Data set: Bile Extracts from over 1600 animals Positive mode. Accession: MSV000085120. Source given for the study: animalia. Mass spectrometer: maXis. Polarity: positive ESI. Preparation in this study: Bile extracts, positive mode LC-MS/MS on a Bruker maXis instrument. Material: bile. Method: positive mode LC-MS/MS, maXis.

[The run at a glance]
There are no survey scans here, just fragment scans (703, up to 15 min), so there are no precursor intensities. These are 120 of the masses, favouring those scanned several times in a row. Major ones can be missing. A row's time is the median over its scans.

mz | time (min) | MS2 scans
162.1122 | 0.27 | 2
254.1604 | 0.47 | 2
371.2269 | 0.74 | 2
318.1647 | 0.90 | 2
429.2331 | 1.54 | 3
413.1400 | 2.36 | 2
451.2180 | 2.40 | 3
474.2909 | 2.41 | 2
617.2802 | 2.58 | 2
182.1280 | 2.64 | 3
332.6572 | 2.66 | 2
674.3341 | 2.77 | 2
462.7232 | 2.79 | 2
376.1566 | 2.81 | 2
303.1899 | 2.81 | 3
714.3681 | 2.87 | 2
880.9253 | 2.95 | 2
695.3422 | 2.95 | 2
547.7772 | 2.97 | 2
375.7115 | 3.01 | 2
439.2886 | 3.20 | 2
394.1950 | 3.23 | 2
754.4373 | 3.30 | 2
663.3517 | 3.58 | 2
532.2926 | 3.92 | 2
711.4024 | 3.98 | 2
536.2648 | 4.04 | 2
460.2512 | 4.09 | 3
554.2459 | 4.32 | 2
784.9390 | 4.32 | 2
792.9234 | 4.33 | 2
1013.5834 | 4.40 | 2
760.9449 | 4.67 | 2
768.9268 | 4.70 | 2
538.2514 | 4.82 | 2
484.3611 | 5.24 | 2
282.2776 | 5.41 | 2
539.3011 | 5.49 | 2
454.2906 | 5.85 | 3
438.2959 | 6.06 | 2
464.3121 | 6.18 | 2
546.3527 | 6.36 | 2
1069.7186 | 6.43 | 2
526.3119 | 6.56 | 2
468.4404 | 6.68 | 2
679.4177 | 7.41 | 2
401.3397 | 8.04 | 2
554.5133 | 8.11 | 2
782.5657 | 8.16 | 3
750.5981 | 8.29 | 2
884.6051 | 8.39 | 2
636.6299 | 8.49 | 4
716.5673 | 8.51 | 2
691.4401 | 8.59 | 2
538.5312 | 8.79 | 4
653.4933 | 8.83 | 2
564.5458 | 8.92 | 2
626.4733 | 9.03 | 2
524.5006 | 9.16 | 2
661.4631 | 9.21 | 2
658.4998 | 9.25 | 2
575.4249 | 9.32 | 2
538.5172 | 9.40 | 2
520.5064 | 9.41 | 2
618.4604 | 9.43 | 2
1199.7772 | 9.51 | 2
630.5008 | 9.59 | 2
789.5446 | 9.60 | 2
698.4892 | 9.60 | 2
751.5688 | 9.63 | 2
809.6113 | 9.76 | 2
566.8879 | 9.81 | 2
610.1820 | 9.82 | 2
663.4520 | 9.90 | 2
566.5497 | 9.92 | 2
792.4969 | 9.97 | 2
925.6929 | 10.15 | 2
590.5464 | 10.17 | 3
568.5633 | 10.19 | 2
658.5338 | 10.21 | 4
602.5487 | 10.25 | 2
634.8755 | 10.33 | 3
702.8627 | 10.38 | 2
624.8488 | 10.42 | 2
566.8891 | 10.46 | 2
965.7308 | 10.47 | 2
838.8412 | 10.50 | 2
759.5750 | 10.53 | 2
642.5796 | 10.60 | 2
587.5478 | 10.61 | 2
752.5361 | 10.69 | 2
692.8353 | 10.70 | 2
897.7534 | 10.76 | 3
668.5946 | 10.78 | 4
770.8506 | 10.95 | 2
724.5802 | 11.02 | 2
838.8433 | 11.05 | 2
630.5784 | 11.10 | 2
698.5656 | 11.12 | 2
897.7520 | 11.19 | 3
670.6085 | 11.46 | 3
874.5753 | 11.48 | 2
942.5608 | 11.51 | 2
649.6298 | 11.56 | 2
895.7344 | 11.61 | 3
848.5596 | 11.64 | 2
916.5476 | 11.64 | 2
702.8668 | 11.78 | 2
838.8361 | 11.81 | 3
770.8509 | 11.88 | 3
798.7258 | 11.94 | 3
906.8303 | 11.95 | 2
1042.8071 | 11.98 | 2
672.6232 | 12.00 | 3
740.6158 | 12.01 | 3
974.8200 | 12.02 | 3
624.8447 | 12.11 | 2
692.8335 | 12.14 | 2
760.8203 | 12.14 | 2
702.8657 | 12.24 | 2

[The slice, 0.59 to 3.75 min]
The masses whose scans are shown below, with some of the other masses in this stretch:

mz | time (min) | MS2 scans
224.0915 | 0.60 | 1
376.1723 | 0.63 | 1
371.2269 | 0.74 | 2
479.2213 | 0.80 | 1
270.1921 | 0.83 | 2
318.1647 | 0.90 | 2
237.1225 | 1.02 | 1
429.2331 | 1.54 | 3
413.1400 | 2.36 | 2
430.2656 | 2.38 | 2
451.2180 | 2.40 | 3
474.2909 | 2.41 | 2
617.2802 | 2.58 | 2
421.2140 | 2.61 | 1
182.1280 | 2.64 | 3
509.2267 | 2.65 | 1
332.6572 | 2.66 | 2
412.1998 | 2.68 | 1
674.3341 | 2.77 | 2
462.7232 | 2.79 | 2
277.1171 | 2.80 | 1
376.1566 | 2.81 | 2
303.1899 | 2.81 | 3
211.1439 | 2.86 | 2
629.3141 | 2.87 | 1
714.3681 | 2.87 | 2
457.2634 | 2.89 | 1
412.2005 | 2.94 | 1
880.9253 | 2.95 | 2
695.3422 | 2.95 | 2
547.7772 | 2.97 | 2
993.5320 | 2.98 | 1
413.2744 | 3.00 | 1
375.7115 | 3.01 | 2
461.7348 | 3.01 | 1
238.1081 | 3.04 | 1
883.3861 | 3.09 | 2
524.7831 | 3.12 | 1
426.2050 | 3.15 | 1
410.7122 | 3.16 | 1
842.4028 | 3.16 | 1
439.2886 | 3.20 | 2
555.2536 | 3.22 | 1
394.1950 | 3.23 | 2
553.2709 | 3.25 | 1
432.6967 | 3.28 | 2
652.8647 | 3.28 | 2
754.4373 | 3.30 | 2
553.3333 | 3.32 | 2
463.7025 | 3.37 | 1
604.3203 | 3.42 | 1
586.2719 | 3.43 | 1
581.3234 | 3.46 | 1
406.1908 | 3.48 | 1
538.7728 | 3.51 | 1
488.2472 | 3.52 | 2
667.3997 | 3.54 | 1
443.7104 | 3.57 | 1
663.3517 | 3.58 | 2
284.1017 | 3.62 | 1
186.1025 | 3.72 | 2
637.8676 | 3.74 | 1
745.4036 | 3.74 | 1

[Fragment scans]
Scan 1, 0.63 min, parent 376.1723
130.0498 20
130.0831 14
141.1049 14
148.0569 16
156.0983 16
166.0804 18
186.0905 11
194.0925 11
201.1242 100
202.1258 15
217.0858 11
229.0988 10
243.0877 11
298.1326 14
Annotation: Best ion formula, uncertain: C15H26N3O8+. This spectrum alone may not be enough to confirm it.
Annotated peaks: m/z 130.0498 C5H8NO3+; m/z 166.0804 C4H12N3O4+; m/z 186.0905 C12H12NO+; m/z 194.0925 C9H12N3O2+; m/z 217.0858 C13H13O3+

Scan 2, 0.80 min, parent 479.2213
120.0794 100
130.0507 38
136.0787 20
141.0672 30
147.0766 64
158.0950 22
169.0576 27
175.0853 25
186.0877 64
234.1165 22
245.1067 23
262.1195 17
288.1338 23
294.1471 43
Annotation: Best ion formula, uncertain: C21H31N6O7+.
Annotated peaks: m/z 120.0794 C8H10N+; m/z 147.0766 C5H11N2O3+; m/z 158.0950 C11H12N+; m/z 175.0853 C10H11N2O+; m/z 288.1338 C15H18N3O3+

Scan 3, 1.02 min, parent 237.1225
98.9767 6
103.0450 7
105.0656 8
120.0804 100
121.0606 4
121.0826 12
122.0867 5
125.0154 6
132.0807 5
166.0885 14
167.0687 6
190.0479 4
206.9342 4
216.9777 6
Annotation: C12H17N2O3+; most likely C12H16N2O3 as [M+H]+. No structure assigned. Likely class: Carboxylic acids and derivatives.
Annotated peaks: m/z 105.0656 C3H9N2O2+; m/z 120.0804 C8H10N+; m/z 121.0606 C3H9N2O3+; m/z 132.0807 C9H10N+; m/z 167.0687 C9H11O3+ (loss of C3H6N2)
Chance of each structure for C12H16N2O3 [M+H]+: 0.10 beta-Ala-Phe, NCCC(=O)NC(Cc1ccccc1)C(=O)O; 0.05 Ala-phe, CC(N)C(=O)NC(Cc1ccccc1)C(=O)O; 0.85 not listed

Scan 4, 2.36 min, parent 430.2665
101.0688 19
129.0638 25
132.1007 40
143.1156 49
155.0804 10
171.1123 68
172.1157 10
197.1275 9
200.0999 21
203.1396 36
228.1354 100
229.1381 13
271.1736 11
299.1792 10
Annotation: Best ion formula, uncertain: C19H36N5O6+. This spectrum alone may not be enough to confirm it.
Annotated peaks: m/z 132.1007 C6H14NO2+; m/z 155.0804 C7H11N2O2+; m/z 171.1123 C8H15N2O2+; m/z 197.1275 C10H17N2O2+; m/z 203.1396 C9H19N2O3+; m/z 271.1736 C12H23N4O3+

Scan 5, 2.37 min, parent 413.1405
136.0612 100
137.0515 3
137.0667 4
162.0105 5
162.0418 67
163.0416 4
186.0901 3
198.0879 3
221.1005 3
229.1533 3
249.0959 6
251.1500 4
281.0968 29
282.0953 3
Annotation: C15H20N6O8, [M+H]+: N6-Threonylcarbamoyladenosine or an isomer (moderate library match). CC(O)C(NC(=O)Nc1ncnc2c1ncn2C1OC(CO)C(O)C1O)C(=O)O. Class: Nucleosides, nucleotides, and analogues / Purine nucleosides.

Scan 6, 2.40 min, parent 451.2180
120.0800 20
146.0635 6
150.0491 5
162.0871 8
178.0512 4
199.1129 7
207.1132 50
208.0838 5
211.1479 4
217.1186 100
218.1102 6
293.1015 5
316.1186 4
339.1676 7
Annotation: C21H31N4O7+; most likely C21H30N4O7 as [M+H]+. No structure assigned. Likely class: Polypeptides.
Annotated peaks: m/z 120.0800 C8H10N+; m/z 150.0491 C3H8N3O4+; m/z 162.0871 C5H12N3O3+; m/z 207.1132 C11H15N2O2+; m/z 211.1479 C16H19+; m/z 217.1186 C9H17N2O4+; m/z 293.1015 C15H17O6+
Chance of each structure for C21H30N4O7 [M+H]+: 0.21 CC(O)C(NC(=O)C1CCCN1C(=O)C(Cc1ccccc1)NC(=O)C(N)CO)C(=O)O (in silico); 0.79 not listed

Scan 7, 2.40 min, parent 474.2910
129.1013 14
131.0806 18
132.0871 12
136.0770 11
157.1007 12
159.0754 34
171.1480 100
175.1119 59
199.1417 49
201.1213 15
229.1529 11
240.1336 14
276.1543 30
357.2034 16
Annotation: Best ion formula, uncertain: C21H40N5O7+. A better scan would help confirm this.
Annotated peaks: m/z 129.1013 C6H13N2O+; m/z 131.0806 C5H11N2O2+; m/z 157.1007 C12H13+; m/z 159.0754 C6H11N2O3+; m/z 171.1480 C9H19N2O+; m/z 175.1119 C12H15O+; m/z 229.1529 C11H21N2O3+; m/z 240.1336 C11H18N3O3+; m/z 276.1543 C11H22N3O5+

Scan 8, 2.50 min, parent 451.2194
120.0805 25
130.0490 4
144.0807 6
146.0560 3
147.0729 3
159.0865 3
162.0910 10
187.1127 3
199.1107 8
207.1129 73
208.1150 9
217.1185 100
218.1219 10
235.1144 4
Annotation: Ion formula C21H31N4O7+; adduct and structure open. Likely class: Polypeptides.
Annotated peaks: m/z 120.0805 C8H10N+; m/z 144.0807 C10H10N+; m/z 162.0910 C10H12NO+; m/z 199.1107 C14H15O+; m/z 207.1129 C11H15N2O2+; m/z 217.1185 C9H17N2O4+

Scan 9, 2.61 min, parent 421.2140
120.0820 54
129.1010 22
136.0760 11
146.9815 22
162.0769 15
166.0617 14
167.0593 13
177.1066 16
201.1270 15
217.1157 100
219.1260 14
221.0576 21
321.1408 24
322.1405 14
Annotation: Best ion formula, uncertain: C18H33N2O9+. This spectrum alone may not be enough to confirm it.
Annotated peaks: m/z 129.1010 C6H13N2O+; m/z 136.0760 C8H10NO+; m/z 167.0593 C11H7N2+; m/z 201.1270 C14H17O+; m/z 217.1157 C9H17N2O4+; m/z 221.0576 C15H9O2+

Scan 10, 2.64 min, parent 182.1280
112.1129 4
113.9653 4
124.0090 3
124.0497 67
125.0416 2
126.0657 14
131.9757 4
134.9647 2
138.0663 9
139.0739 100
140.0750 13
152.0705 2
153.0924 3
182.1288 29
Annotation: C9H16N3O+; most likely C9H15N3O as [M+H]+. No structure assigned.
Annotated peaks: m/z 112.1129 C7H14N+ (loss of C2H2N2O); m/z 124.0497 C5H6N3O+ (loss of C4H10); m/z 126.0657 C5H8N3O+ (loss of C4H8); m/z 138.0663 C6H8N3O+ (loss of C3H8); m/z 182.1288 C9H16N3O+ (precursor)

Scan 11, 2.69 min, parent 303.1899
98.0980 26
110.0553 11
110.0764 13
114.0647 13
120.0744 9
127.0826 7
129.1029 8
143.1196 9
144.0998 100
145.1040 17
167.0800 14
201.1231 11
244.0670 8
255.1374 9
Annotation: C14H27N2O5+; most likely C14H26N2O5 as [M+H]+. No structure assigned. Some main peaks are unassigned, so the spectrum may be mixed.

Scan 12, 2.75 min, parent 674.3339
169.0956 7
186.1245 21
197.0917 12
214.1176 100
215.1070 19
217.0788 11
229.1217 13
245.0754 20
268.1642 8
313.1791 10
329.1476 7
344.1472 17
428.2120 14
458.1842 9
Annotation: C28H48N7O12+; most likely C28H47N7O12 as [M+H]+. No structure assigned. Likely class: Carboxylic acids and derivatives.
Annotated peaks: m/z 169.0956 C8H13N2O2+; m/z 197.0917 C9H13N2O3+; m/z 214.1176 C9H16N3O3+; m/z 215.1070 C14H15O2+; m/z 229.1217 C15H17O2+; m/z 268.1642 C13H22N3O3+

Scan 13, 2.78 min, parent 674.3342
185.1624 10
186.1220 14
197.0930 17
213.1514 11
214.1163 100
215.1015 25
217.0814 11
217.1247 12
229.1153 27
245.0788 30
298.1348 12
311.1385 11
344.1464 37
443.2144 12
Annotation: C28H48N7O12+; most likely C28H47N7O12 as [M+H]+. No structure assigned. Likely class: Carboxylic acids and derivatives. A better scan would help confirm this.
Annotated peaks: m/z 186.1220 C8H16N3O2+; m/z 311.1385 C18H19N2O3+; m/z 443.2144 C19H31N4O8+

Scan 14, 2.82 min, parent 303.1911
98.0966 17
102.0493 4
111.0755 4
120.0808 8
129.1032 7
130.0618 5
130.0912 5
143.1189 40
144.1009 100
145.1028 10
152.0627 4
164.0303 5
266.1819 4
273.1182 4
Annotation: C14H27N2O5+; most likely C14H26N2O5 as [M+H]+. No structure assigned. A better scan would help confirm this.
Annotated peaks: m/z 98.0966 C6H12N+; m/z 120.0808 C8H10N+; m/z 144.1009 C7H14NO2+

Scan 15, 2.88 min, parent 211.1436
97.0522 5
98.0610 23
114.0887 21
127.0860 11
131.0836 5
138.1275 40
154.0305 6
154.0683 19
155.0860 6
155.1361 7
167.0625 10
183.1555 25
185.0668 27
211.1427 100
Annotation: Tentatively Cyclo(proline-leucine), CC(C)CC1NC(=O)C2CCCN2C1=O or a related isomer (C11H18N2O2, [M+H]+).

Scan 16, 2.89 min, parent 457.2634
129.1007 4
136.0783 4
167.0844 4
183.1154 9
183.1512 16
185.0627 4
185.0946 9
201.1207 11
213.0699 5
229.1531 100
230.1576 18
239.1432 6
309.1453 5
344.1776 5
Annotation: C21H37N4O7+; most likely C21H36N4O7 as [M+H]+. No structure assigned.
Annotated peaks: m/z 129.1007 C6H13N2O+; m/z 167.0844 C13H11+; m/z 183.1154 C14H15+; m/z 185.0946 C13H13O+; m/z 229.1531 C11H21N2O3+; m/z 239.1432 C17H19O+; m/z 344.1776 C15H26N3O6+

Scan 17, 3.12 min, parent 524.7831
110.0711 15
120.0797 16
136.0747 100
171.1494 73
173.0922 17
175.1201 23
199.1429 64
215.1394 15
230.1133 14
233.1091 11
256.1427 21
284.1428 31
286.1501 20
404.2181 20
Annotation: Low-mass fragments fit 171.1494 C9H19N2O+.

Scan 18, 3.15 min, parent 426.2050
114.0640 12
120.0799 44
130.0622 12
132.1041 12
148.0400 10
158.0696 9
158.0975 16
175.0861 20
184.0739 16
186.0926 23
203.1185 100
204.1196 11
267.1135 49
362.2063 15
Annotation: C20H32N3O5S+; most likely C20H31N3O5S as [M+H]+. No structure assigned. Likely class: Polypeptides.
Annotated peaks: m/z 120.0799 C8H10N+; m/z 148.0400 C8H6NO2+; m/z 158.0696 C9H8N3+; m/z 175.0861 C10H11N2O+; m/z 186.0926 C9H16NOS+; m/z 203.1185 C12H15N2O+; m/z 267.1135 C13H19N2O2S+
Chance of each structure for C20H31N3O5S [M+H]+: 0.09 CC(C)CC(NC(=O)C(Cc1ccccc1)NC(=O)C(N)CCS(C)=O)C(=O)O (in silico); 0.07 CCC(C)C(NC(=O)C(Cc1ccccc1)NC(=O)C(N)CCS(C)=O)C(=O)O (in silico); 0.84 not listed

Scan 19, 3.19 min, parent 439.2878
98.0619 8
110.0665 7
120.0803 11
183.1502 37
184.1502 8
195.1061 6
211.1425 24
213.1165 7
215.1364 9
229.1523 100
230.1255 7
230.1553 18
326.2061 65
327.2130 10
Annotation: C22H39N4O5+; most likely C22H38N4O5 as [M+H]+. No structure assigned. Likely class: Polypeptides.
Annotated peaks: m/z 120.0803 C8H10N+; m/z 211.1425 C11H19N2O2+; m/z 215.1364 C10H19N2O3+; m/z 229.1523 C11H21N2O3+; m/z 326.2061 C16H28N3O4+; m/z 327.2130 C18H31O5+
Chance of each structure for C22H38N4O5 [M+H]+: 0.09 CC(C)CC(N)C(=O)N1CCCC1C(=O)N1CCCC1C(=O)NC(CC(C)C)C(=O)O; 0.07 CCC(C)C(N)C(=O)N1CCCC1C(=O)N1CCCC1C(=O)NC(CC(C)C)C(=O)O (in silico); 0.04 CCC(C)C(NC(=O)C1CCCN1C(=O)C1CCCN1C(=O)C(N)CC(C)C)C(=O)O (in silico); 0.04 CCC(C)C(N)C(=O)N1CCCC1C(=O)N1CCCC1C(=O)NC(C(=O)O)C(C)CC (in silico); 0.76 not listed

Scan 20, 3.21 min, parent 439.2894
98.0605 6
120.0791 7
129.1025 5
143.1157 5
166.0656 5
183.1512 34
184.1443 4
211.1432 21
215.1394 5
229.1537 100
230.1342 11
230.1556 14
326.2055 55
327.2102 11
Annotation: C22H39N4O5+; most likely C22H38N4O5 as [M+H]+. No structure assigned. Likely class: Polypeptides.
Annotated peaks: m/z 98.0605 C5H8NO+; m/z 120.0791 C8H10N+; m/z 129.1025 C6H13N2O+; m/z 166.0656 C12H8N+; m/z 184.1443 C9H18N3O+; m/z 211.1432 C11H19N2O2+; m/z 215.1394 C10H19N2O3+; m/z 229.1537 C11H21N2O3+; m/z 326.2055 C16H28N3O4+
Chance of each structure for C22H38N4O5 [M+H]+: 0.13 CC(C)CC(N)C(=O)N1CCCC1C(=O)N1CCCC1C(=O)NC(CC(C)C)C(=O)O; 0.06 CCC(C)C(N)C(=O)N1CCCC1C(=O)N1CCCC1C(=O)NC(CC(C)C)C(=O)O (in silico); 0.05 CCC(C)C(N)C(=O)N1CCCC1C(=O)N1CCCC1C(=O)NC(C(=O)O)C(C)CC (in silico); 0.04 CCC(C)C(NC(=O)C1CCCN1C(=O)C1CCCN1C(=O)C(N)CC(C)C)C(=O)O (in silico); 0.72 not listed

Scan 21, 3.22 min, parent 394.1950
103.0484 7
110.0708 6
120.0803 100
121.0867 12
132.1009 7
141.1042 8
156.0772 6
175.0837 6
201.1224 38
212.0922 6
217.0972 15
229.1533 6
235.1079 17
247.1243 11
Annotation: C19H28N3O6+; most likely C19H27N3O6 as [M+H]+. No structure assigned.
Annotated peaks: m/z 103.0484 C3H7N2O2+; m/z 110.0708 C5H8N3+; m/z 120.0803 C8H10N+; m/z 132.1009 C6H14NO2+; m/z 201.1224 C9H17N2O3+; m/z 212.0922 C10H14NO4+; m/z 217.0972 C12H13N2O2+; m/z 229.1533 C11H21N2O3+; m/z 235.1079 C12H15N2O3+
Chance of each structure for C19H27N3O6 [M+H]+: 0.09 Asp-Phe-Leu, CC(C)CC(NC(=O)C(Cc1ccccc1)NC(=O)C(N)CC(=O)O)C(=O)O; 0.08 Leu-Asp-Phe, CC(C)CC(N)C(=O)NC(CC(=O)O)C(=O)NC(Cc1ccccc1)C(=O)O; 0.07 Phe-Asp-Leu, CC(C)CC(NC(=O)C(CC(=O)O)NC(=O)C(N)Cc1ccccc1)C(=O)O; 0.05 Asp-Leu-Phe, CC(C)CC(NC(=O)C(N)CC(=O)O)C(=O)NC(Cc1ccccc1)C(=O)O; 0.05 Asp-Phe-Ile, CCC(C)C(NC(=O)C(Cc1ccccc1)NC(=O)C(N)CC(=O)O)C(=O)O; 0.66 not listed

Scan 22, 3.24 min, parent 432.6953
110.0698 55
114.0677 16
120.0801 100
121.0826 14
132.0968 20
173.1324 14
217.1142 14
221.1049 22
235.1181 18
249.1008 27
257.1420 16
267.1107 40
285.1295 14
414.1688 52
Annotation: Low-mass fragments fit 173.1324 C13H17+, 120.0801 C8H10N+.

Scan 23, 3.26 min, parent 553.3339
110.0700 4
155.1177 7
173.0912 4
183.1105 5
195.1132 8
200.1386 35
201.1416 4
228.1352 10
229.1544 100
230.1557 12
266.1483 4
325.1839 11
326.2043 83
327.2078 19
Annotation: C26H45N6O7+; most likely C26H44N6O7 as [M+H]+. No structure assigned. Likely class: Polypeptides.
Annotated peaks: m/z 110.0700 C5H8N3+; m/z 155.1177 C8H15N2O+; m/z 195.1132 C10H15N2O2+; m/z 200.1386 C9H18N3O2+; m/z 229.1544 C11H21N2O3+; m/z 266.1483 C13H20N3O3+

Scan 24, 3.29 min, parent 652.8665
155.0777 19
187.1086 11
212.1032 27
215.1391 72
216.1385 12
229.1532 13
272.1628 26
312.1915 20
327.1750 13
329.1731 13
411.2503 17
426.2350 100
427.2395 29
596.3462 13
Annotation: Unknown.

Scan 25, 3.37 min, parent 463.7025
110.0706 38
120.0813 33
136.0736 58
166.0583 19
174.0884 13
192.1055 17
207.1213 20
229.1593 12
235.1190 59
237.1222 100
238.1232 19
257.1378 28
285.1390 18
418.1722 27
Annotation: Low-mass fragments fit 120.0813 C8H10N+.

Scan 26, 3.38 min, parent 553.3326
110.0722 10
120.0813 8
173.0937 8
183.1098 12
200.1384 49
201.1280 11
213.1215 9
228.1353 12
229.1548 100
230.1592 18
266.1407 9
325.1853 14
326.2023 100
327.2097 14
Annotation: C26H45N6O7+; most likely C26H44N6O7 as [M+H]+. No structure assigned. Likely class: Polypeptides.
Annotated peaks: m/z 120.0813 C8H10N+; m/z 200.1384 C9H18N3O2+; m/z 201.1280 C14H17O+; m/z 213.1215 C10H17N2O3+; m/z 229.1548 C11H21N2O3+; m/z 325.1853 C15H25N4O4+; m/z 326.2023 C11H28N5O6+

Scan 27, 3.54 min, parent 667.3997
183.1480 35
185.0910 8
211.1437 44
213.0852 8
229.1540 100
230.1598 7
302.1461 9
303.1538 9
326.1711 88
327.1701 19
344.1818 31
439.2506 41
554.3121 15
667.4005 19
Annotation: C32H55N6O9+; most likely C32H54N6O9 as [M+H]+. No structure assigned.
Annotated peaks: m/z 183.1480 C10H19N2O+; m/z 185.0910 C8H13N2O3+; m/z 211.1437 C11H19N2O2+; m/z 213.0852 C9H13N2O4+; m/z 229.1540 C11H21N2O3+; m/z 554.3121 C26H44N5O8+; m/z 667.4005 C32H55N6O9+ (precursor)

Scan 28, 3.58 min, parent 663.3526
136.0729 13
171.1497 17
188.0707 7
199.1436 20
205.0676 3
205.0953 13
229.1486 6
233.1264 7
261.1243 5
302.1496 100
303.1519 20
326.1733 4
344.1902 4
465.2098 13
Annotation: [M+H]+ of C35H46N6O7; probably Tynorphin, CC(C)C(N)C(=O)NC(C(=O)NC(Cc1ccc(O)cc1)C(=O)N1CCCC1C(=O)NC(Cc1c[nH]c2ccccc12)C(=O)O)C(C)C or a near isomer. Likely class: Polypeptides.
Annotated peaks: m/z 171.1497 C9H19N2O+; m/z 188.0707 C11H10NO2+; m/z 199.1436 C10H19N2O2+; m/z 205.0953 C11H13N2O2+; m/z 233.1264 C13H17N2O2+; m/z 302.1496 C16H20N3O3+; m/z 326.1733 C20H24NO3+; m/z 344.1902 C14H26N5O5+

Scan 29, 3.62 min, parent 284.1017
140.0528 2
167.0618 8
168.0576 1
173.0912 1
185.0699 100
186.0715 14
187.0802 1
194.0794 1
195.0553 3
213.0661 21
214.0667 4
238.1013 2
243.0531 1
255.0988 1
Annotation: C15H14N3O3+; most likely C15H13N3O3 as [M+H]+. No structure assigned. Likely class: Indoles and derivatives.
Annotated peaks: m/z 185.0699 C11H9N2O+ (loss of C4H5NO2); m/z 213.0661 C12H9N2O2+ (loss of C3H5NO)
Chance of each structure for C15H13N3O3 [M+H]+: 0.51 2-(9H-pyrido[3,4-b]indole-3-carbonylamino)propanoic acid, CC(NC(=O)c1cc2c(cn1)[nH]c1ccccc12)C(=O)O; 0.08 CC(NC(=O)c1nccc2c1[nH]c1ccccc12)C(=O)O (in silico); 0.41 not listed

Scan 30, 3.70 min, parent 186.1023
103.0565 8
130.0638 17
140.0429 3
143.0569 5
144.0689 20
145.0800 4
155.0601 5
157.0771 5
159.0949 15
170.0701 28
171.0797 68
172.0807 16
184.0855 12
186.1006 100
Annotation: C11H12N3+; most likely C11H11N3 as [M+H]+. No structure assigned.
Annotated peaks: m/z 130.0638 C9H8N+ (loss of C2H4N2); m/z 155.0601 C10H7N2+ (loss of CH5N); m/z 170.0701 C10H8N3+ (loss of CH4); m/z 186.1006 C11H12N3+ (precursor)
Chance of each structure for C11H11N3 [M+H]+: 0.38 N-methyl-5-phenylpyrimidin-2-amine, CNc1ncc(-c2ccccc2)cn1; 0.62 not listed

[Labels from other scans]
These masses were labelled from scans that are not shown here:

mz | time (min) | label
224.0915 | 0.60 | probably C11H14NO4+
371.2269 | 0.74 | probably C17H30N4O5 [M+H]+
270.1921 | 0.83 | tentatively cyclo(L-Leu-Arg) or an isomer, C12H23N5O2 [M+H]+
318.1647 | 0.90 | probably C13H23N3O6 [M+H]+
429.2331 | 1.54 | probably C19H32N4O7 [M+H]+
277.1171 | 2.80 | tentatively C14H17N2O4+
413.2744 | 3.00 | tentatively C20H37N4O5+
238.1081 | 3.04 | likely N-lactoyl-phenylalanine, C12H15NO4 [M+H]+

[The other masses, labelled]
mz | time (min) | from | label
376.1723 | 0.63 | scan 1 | tentatively C15H26N3O8+
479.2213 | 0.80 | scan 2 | tentatively C21H31N6O7+
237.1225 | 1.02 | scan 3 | probably C12H16N2O3 [M+H]+
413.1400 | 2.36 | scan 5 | tentatively N6-Threonylcarbamoyladenosine or an isomer, C15H20N6O8 [M+H]+
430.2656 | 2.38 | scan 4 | tentatively C19H36N5O6+
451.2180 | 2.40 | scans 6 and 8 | probably C21H30N4O7 [M+H]+
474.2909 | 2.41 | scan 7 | tentatively C21H40N5O7+
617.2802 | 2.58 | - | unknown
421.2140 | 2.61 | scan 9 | tentatively C18H33N2O9+
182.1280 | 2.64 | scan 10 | probably C9H15N3O [M+H]+
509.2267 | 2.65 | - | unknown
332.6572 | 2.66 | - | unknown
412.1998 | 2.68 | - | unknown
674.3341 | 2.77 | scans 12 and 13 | probably C28H47N7O12 [M+H]+
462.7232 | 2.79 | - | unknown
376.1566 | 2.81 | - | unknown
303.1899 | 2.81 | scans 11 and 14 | probably C14H26N2O5 [M+H]+ (the spectrum may be mixed)
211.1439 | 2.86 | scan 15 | tentatively Cyclo(proline-leucine) or an isomer, C11H18N2O2 [M+H]+
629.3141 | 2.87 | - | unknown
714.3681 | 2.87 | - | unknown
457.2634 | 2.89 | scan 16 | probably C21H36N4O7 [M+H]+
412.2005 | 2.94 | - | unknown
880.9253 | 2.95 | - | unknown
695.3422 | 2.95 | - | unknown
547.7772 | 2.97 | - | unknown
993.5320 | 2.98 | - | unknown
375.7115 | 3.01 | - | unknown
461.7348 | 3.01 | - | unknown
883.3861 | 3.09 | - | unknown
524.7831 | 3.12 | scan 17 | unknown
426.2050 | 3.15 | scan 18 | probably C20H31N3O5S [M+H]+
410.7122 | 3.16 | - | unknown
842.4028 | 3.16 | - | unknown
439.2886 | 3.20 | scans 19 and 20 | probably C22H38N4O5 [M+H]+
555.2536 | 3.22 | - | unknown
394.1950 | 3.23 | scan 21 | probably C19H27N3O6 [M+H]+
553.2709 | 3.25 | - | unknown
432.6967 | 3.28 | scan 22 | unknown
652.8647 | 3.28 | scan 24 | unknown
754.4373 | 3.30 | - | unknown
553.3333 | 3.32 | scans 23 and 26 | probably C26H44N6O7 [M+H]+
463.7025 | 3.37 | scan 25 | unknown
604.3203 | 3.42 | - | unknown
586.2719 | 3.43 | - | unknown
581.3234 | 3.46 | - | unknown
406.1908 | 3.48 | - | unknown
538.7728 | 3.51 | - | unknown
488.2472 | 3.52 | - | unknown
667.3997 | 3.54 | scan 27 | probably C32H54N6O9 [M+H]+
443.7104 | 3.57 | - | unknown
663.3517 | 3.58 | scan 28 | likely Tynorphin or an isomer, C35H46N6O7 [M+H]+
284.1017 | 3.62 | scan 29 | probably C15H13N3O3 [M+H]+
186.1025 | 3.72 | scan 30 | probably C11H11N3 [M+H]+
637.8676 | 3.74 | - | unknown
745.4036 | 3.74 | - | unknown